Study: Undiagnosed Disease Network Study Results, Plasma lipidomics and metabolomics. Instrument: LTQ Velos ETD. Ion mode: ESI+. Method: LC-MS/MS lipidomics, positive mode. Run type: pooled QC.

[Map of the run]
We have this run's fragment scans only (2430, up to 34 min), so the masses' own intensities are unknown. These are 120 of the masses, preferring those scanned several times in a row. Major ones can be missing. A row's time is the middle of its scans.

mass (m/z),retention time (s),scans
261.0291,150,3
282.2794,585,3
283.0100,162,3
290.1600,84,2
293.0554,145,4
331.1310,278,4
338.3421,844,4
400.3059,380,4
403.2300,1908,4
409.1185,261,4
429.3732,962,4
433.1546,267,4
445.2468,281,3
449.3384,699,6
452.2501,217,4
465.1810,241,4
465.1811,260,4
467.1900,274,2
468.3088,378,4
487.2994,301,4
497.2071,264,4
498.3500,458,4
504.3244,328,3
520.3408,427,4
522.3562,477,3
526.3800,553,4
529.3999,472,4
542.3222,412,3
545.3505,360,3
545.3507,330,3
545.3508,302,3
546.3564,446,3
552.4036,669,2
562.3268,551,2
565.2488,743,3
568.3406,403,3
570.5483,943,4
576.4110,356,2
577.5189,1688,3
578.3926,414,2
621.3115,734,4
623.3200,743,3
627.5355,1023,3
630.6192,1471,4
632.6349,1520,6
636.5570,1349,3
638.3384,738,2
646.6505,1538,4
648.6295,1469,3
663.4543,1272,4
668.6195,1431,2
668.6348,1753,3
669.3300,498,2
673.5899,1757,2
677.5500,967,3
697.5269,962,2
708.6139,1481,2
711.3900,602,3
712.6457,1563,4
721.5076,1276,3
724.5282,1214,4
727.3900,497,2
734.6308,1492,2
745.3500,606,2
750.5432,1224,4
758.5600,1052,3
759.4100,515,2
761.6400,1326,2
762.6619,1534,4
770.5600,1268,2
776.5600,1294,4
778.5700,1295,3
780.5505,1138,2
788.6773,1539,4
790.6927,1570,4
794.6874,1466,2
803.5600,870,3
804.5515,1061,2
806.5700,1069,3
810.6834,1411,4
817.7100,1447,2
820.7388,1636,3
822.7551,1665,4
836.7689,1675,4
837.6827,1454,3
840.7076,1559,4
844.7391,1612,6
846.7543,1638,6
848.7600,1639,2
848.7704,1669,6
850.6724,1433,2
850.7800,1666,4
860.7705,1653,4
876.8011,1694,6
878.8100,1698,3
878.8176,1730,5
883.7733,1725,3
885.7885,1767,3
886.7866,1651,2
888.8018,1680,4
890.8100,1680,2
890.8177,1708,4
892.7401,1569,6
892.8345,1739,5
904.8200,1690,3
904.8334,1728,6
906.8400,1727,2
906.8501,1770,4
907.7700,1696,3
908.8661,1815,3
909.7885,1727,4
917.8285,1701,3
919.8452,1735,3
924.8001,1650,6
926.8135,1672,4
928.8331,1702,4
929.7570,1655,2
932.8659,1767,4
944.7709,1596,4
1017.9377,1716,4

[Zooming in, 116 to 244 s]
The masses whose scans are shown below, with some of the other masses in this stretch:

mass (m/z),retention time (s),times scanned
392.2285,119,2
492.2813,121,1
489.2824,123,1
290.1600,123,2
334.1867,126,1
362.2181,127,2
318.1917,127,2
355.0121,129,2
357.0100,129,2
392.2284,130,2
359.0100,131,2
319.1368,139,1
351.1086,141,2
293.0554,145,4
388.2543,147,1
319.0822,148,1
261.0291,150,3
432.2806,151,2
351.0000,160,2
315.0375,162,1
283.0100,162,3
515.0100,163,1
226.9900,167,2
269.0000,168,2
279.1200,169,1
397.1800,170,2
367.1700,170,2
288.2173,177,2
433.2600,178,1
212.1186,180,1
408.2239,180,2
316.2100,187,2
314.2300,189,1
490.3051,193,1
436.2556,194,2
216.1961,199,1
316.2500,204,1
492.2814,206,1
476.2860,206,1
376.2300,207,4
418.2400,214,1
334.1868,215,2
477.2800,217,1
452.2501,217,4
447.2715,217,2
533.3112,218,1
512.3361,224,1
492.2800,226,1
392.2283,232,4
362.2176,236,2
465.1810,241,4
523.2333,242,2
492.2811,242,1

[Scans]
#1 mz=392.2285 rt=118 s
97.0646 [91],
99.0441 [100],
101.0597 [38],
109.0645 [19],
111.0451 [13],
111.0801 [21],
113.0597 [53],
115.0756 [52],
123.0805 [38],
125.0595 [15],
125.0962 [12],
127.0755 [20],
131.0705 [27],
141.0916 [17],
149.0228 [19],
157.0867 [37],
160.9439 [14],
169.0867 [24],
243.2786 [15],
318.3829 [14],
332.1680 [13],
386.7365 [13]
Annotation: Ion formula probably C18H34NO8+. Estimated probability 0.64.
Peaks:
97.0646: C6H9O+
99.0441: C5H7O2+
101.0597: C5H9O2+
109.0645: C7H9O+
111.0451: C6H7O2+
111.0801: C7H11O+
113.0597: C6H9O2+
115.0756: C6H11O2+
123.0805: C8H11O+
125.0595: C7H9O2+
125.0962: C8H13O+
127.0755: C7H11O2+
131.0705: C6H11O3+
141.0916: C8H13O2+
149.0228: C8H5O3+
157.0867: C8H13O3+
169.0867: C9H13O3+

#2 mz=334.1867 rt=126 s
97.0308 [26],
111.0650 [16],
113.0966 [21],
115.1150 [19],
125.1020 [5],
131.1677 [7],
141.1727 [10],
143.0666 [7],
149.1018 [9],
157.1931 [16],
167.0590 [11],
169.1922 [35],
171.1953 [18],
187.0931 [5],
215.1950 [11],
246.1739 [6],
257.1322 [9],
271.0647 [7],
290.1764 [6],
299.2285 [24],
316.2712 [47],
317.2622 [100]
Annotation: Composition C15H28NO7+; not identified further. This scan alone may not settle the call. Much of the strong signal is not assigned to this ion.

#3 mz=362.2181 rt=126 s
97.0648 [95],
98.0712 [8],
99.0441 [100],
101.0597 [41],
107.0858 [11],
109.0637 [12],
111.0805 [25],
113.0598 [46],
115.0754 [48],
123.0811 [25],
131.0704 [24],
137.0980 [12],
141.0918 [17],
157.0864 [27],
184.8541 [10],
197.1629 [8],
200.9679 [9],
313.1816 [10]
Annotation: C17H32NO7+; most likely C17H28O7 as [M+NH4]+. No structure assigned. Estimated probability 0.79.
Peaks:
97.0648: C6H9O+
99.0441: C5H7O2+
101.0597: C5H9O2+
107.0858: C8H11+
111.0805: C7H11O+
113.0598: C6H9O2+
115.0754: C6H11O2+
123.0811: C8H11O+
131.0704: C6H11O3+
141.0918: C8H13O2+
157.0864: C8H13O3+

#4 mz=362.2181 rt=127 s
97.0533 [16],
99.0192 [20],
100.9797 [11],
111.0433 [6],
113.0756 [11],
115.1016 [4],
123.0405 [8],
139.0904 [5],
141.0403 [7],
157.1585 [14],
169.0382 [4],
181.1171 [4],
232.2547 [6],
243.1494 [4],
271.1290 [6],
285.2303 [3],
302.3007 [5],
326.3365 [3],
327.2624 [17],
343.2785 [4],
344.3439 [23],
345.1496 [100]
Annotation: Composition C17H32NO7+; not identified further. This scan alone may not settle the call. Much of the strong signal is not assigned to this ion.

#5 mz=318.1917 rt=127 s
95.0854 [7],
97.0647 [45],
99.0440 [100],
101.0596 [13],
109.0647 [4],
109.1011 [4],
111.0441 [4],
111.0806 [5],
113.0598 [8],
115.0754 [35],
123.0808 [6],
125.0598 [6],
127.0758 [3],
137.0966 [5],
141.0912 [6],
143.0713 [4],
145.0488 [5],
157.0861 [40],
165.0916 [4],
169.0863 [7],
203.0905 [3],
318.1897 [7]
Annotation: C15H28NO6+; most likely C15H24O6 as [M+NH4]+. No structure assigned. Estimated probability 0.88.
Peaks:
95.0854: C7H11+
97.0647: C6H9O+
99.0440: C5H7O2+
101.0596: C5H9O2+
109.0647: C7H9O+
111.0441: C6H7O2+
111.0806: C7H11O+
113.0598: C6H9O2+
115.0754: C6H11O2+
123.0808: C8H11O+ loss of C7H17NO5
125.0598: C7H9O2+ loss of C8H19NO4
137.0966: C9H13O+ loss of C6H15NO5
141.0912: C8H13O2+ loss of C7H15NO4
143.0713: C7H11O3+ loss of C8H17NO3
145.0488: C6H9O4+ loss of C9H19NO2
157.0861: C8H13O3+ loss of C7H15NO3
165.0916: C10H13O2+
169.0863: C9H13O3+ loss of C6H15NO3
318.1897: precursor
Chance of each structure for C15H24O6 [M+NH4]+:
CC=COC1C(C2COC(C)(C)O2)OC2OC(C)(C)OC21 (0.11)
something else (0.89)

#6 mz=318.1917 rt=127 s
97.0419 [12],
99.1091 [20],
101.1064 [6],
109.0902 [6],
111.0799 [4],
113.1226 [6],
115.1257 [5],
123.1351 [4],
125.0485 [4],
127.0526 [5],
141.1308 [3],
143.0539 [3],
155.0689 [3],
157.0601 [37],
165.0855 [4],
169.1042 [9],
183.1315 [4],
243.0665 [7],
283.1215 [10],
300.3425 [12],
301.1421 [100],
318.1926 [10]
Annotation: Composition C15H28NO6+; not identified further. This scan alone may not settle the call. Much of the strong signal is not assigned to this ion.

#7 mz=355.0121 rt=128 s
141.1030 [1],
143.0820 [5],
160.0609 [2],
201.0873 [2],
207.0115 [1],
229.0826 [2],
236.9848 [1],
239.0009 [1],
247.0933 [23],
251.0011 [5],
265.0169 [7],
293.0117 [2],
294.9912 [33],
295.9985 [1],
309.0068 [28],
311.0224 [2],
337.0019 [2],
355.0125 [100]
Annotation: Precursor loses CH2O2 to 309.0068, C2H4O2 to 294.9912. Fragments with one fitting formula: 143.0820 C6H11N2O2+.

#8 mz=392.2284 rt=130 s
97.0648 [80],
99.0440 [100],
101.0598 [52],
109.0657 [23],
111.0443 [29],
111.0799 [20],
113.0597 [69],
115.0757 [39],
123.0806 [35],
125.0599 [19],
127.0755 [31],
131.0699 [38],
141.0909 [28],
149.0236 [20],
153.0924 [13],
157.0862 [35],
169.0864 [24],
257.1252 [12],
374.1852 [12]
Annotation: Ion formula probably C18H34NO8+. Estimated probability 0.64.
Peaks:
97.0648: C6H9O+
99.0440: C5H7O2+
101.0598: C5H9O2+
109.0657: C7H9O+
111.0443: C6H7O2+
111.0799: C7H11O+
113.0597: C6H9O2+
115.0757: C6H11O2+
123.0806: C8H11O+
125.0599: C7H9O2+
127.0755: C7H11O2+
131.0699: C6H11O3+
141.0909: C8H13O2+
149.0236: C8H5O3+
157.0862: C8H13O3+
169.0864: C9H13O3+
257.1252: C12H19NO5+•

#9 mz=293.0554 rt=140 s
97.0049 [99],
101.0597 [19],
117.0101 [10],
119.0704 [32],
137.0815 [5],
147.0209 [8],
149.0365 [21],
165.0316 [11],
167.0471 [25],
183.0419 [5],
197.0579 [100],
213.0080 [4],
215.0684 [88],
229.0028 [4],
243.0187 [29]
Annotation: Likely inorganic or metal-containing ion. This scan alone may not settle the call. Estimated probability 0.78.

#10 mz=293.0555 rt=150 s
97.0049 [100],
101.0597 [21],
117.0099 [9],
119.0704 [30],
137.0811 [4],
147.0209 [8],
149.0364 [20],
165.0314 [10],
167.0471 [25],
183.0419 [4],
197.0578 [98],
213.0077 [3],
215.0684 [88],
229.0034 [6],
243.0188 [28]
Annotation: Likely inorganic or metal-containing ion. This scan alone may not settle the call. Estimated probability 0.78.

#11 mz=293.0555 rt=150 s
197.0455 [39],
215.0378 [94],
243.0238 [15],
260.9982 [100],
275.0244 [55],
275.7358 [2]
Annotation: Likely inorganic or metal-containing ion. This scan alone may not settle the call. Estimated probability 0.78.

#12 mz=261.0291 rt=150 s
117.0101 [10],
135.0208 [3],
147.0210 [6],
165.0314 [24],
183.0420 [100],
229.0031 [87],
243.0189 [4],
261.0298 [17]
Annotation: Likely metal adduct ion. Estimated probability 0.72.

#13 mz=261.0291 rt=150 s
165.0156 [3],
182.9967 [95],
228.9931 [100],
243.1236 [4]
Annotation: Likely metal adduct ion. This scan alone may not settle the call. Estimated probability 0.71.

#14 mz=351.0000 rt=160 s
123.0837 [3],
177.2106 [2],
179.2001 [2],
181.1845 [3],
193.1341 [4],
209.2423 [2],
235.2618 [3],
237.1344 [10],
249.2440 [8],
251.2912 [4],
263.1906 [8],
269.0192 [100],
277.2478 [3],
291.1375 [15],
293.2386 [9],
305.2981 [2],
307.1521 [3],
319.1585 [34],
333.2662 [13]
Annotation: Likely salt cluster ion: C8H12O8Na5+. This scan alone may not settle the call. Estimated probability 0.83.

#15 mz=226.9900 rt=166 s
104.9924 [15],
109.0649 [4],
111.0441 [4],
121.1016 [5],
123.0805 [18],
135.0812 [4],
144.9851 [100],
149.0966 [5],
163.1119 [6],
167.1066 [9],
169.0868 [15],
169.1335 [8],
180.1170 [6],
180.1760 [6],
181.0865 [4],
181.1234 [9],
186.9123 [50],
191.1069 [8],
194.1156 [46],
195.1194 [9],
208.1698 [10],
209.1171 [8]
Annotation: Likely inorganic or metal-containing ion. This scan alone may not settle the call. Estimated probability 0.76.

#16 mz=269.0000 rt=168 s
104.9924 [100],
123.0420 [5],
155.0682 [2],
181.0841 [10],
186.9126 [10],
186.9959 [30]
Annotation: Likely salt cluster ion: C6H9O6Na4+. This scan alone may not settle the call. Estimated probability 0.89.

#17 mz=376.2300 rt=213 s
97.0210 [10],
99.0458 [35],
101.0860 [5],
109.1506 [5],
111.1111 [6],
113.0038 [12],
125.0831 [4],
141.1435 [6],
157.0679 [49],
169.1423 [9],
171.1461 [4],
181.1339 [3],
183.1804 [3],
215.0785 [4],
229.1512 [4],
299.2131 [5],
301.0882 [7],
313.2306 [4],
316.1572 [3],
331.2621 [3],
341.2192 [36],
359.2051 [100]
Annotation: Precursor loses NH3 to 359.2051. Formula candidates: C22H34NO2S+, score 0.32.

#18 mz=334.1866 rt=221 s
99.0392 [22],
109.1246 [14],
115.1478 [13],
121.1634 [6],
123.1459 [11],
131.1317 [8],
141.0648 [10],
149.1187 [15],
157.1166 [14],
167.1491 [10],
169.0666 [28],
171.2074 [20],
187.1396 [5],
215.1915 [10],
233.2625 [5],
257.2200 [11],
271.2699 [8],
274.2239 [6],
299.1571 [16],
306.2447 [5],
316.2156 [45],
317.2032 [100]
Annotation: Composition C15H28NO7+; not identified further. This scan alone may not settle the call. Much of the strong signal is not assigned to this ion.

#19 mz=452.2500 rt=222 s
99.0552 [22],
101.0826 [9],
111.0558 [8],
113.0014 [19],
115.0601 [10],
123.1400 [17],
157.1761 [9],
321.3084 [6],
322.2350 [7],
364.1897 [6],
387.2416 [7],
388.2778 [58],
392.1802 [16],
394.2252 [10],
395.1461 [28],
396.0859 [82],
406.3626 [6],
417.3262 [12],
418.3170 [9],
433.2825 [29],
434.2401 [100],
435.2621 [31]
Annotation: Precursor loses H2O to 434.2401. Fragments with one fitting formula: 111.0558 C5H7N2O+, 99.0552 C4H7N2O+.

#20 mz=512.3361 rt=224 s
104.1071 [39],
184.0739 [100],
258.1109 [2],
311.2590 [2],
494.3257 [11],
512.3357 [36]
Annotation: A weak lead: LPC 16:0;O, C24H50NO8P, [M+H]+. Estimated probability 0.99.
Peaks:
104.1071: C5H14NO+
184.0739: C5H15NO4P+
494.3257: C24H49NO7P+ loss of H2O
512.3357: precursor

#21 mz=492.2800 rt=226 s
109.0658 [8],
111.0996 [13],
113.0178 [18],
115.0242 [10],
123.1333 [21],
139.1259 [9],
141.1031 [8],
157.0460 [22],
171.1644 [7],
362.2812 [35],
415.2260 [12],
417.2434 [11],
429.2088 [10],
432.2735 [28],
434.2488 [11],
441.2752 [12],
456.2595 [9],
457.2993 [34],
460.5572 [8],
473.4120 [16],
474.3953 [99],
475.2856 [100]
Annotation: Composition C23H42NO10+; not identified further. This scan alone may not settle the call.

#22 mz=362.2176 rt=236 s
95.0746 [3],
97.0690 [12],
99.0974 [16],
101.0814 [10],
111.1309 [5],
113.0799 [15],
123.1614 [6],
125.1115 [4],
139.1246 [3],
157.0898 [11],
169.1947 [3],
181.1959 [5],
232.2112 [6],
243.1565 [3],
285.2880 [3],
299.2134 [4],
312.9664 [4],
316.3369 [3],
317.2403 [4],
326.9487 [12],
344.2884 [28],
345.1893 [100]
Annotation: Composition C17H32NO7+; not identified further. This scan alone may not settle the call.

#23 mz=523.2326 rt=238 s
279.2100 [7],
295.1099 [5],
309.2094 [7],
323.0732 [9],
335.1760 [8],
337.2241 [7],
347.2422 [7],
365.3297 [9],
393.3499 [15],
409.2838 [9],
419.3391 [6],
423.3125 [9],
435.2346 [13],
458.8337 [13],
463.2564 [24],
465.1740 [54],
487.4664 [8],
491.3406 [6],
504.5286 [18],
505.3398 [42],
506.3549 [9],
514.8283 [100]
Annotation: Ion formula probably C28H36NaO8+. This scan alone may not settle the call. Much of the strong signal is not assigned to this ion.

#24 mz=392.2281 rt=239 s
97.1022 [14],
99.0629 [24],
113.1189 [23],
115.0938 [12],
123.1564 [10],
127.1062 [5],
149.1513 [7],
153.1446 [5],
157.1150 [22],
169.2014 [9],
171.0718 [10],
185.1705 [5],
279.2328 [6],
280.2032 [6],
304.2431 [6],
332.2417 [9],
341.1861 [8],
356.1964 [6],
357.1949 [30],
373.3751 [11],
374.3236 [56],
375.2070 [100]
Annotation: Ion formula probably C18H34NO8+. This scan alone may not settle the call.

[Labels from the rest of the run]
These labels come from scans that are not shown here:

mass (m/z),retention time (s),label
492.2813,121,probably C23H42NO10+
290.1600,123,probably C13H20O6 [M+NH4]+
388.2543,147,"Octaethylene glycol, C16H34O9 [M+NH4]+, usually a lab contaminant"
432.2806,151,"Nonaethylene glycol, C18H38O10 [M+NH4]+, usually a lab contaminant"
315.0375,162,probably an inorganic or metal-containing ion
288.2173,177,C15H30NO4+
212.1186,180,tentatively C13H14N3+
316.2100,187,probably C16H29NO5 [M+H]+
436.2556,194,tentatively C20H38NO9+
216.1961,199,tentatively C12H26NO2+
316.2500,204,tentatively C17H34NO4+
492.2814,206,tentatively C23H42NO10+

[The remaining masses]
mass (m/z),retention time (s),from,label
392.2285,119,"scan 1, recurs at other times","tentatively C18H34NO8+ (perhaps background, or a peak's tail)"
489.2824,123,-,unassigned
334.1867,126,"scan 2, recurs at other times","probably C15H28NO7+ (the spectrum may be mixed) (perhaps background, or a peak's tail)"
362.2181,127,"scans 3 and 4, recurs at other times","probably C17H28O7 [M+NH4]+ (perhaps background, or a peak's tail)"
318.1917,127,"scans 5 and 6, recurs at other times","probably C15H24O6 [M+NH4]+ (perhaps background, or a peak's tail)"
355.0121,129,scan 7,unassigned
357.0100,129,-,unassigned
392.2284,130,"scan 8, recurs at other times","tentatively C18H34NO8+ (perhaps background, or a peak's tail)"
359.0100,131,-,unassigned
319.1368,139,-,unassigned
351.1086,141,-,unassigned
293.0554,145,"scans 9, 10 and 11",probably an inorganic or metal-containing ion
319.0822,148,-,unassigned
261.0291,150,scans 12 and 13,probably a metal adduct ion
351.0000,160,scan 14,probably a salt cluster ion
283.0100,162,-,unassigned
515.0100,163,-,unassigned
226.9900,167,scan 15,probably an inorganic or metal-containing ion
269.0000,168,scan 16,probably a salt cluster ion
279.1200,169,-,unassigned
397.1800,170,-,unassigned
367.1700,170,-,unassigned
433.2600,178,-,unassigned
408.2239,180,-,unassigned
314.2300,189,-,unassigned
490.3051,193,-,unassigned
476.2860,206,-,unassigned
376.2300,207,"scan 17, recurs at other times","unassigned (perhaps background, or a peak's tail)"
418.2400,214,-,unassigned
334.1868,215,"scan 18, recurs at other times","probably C15H28NO7+ (the spectrum may be mixed) (perhaps background, or a peak's tail)"
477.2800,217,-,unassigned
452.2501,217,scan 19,unassigned
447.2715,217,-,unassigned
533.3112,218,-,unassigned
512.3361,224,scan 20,"tentatively LPC 16:0;O, C24H50NO8P [M+H]+"
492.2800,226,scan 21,probably C23H42NO10+
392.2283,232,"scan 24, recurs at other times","tentatively C18H34NO8+ (perhaps background, or a peak's tail)"
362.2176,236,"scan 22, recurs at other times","probably C17H32NO7+ (perhaps background, or a peak's tail)"
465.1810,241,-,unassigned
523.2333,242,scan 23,tentatively C28H36NaO8+ (the spectrum may be mixed)
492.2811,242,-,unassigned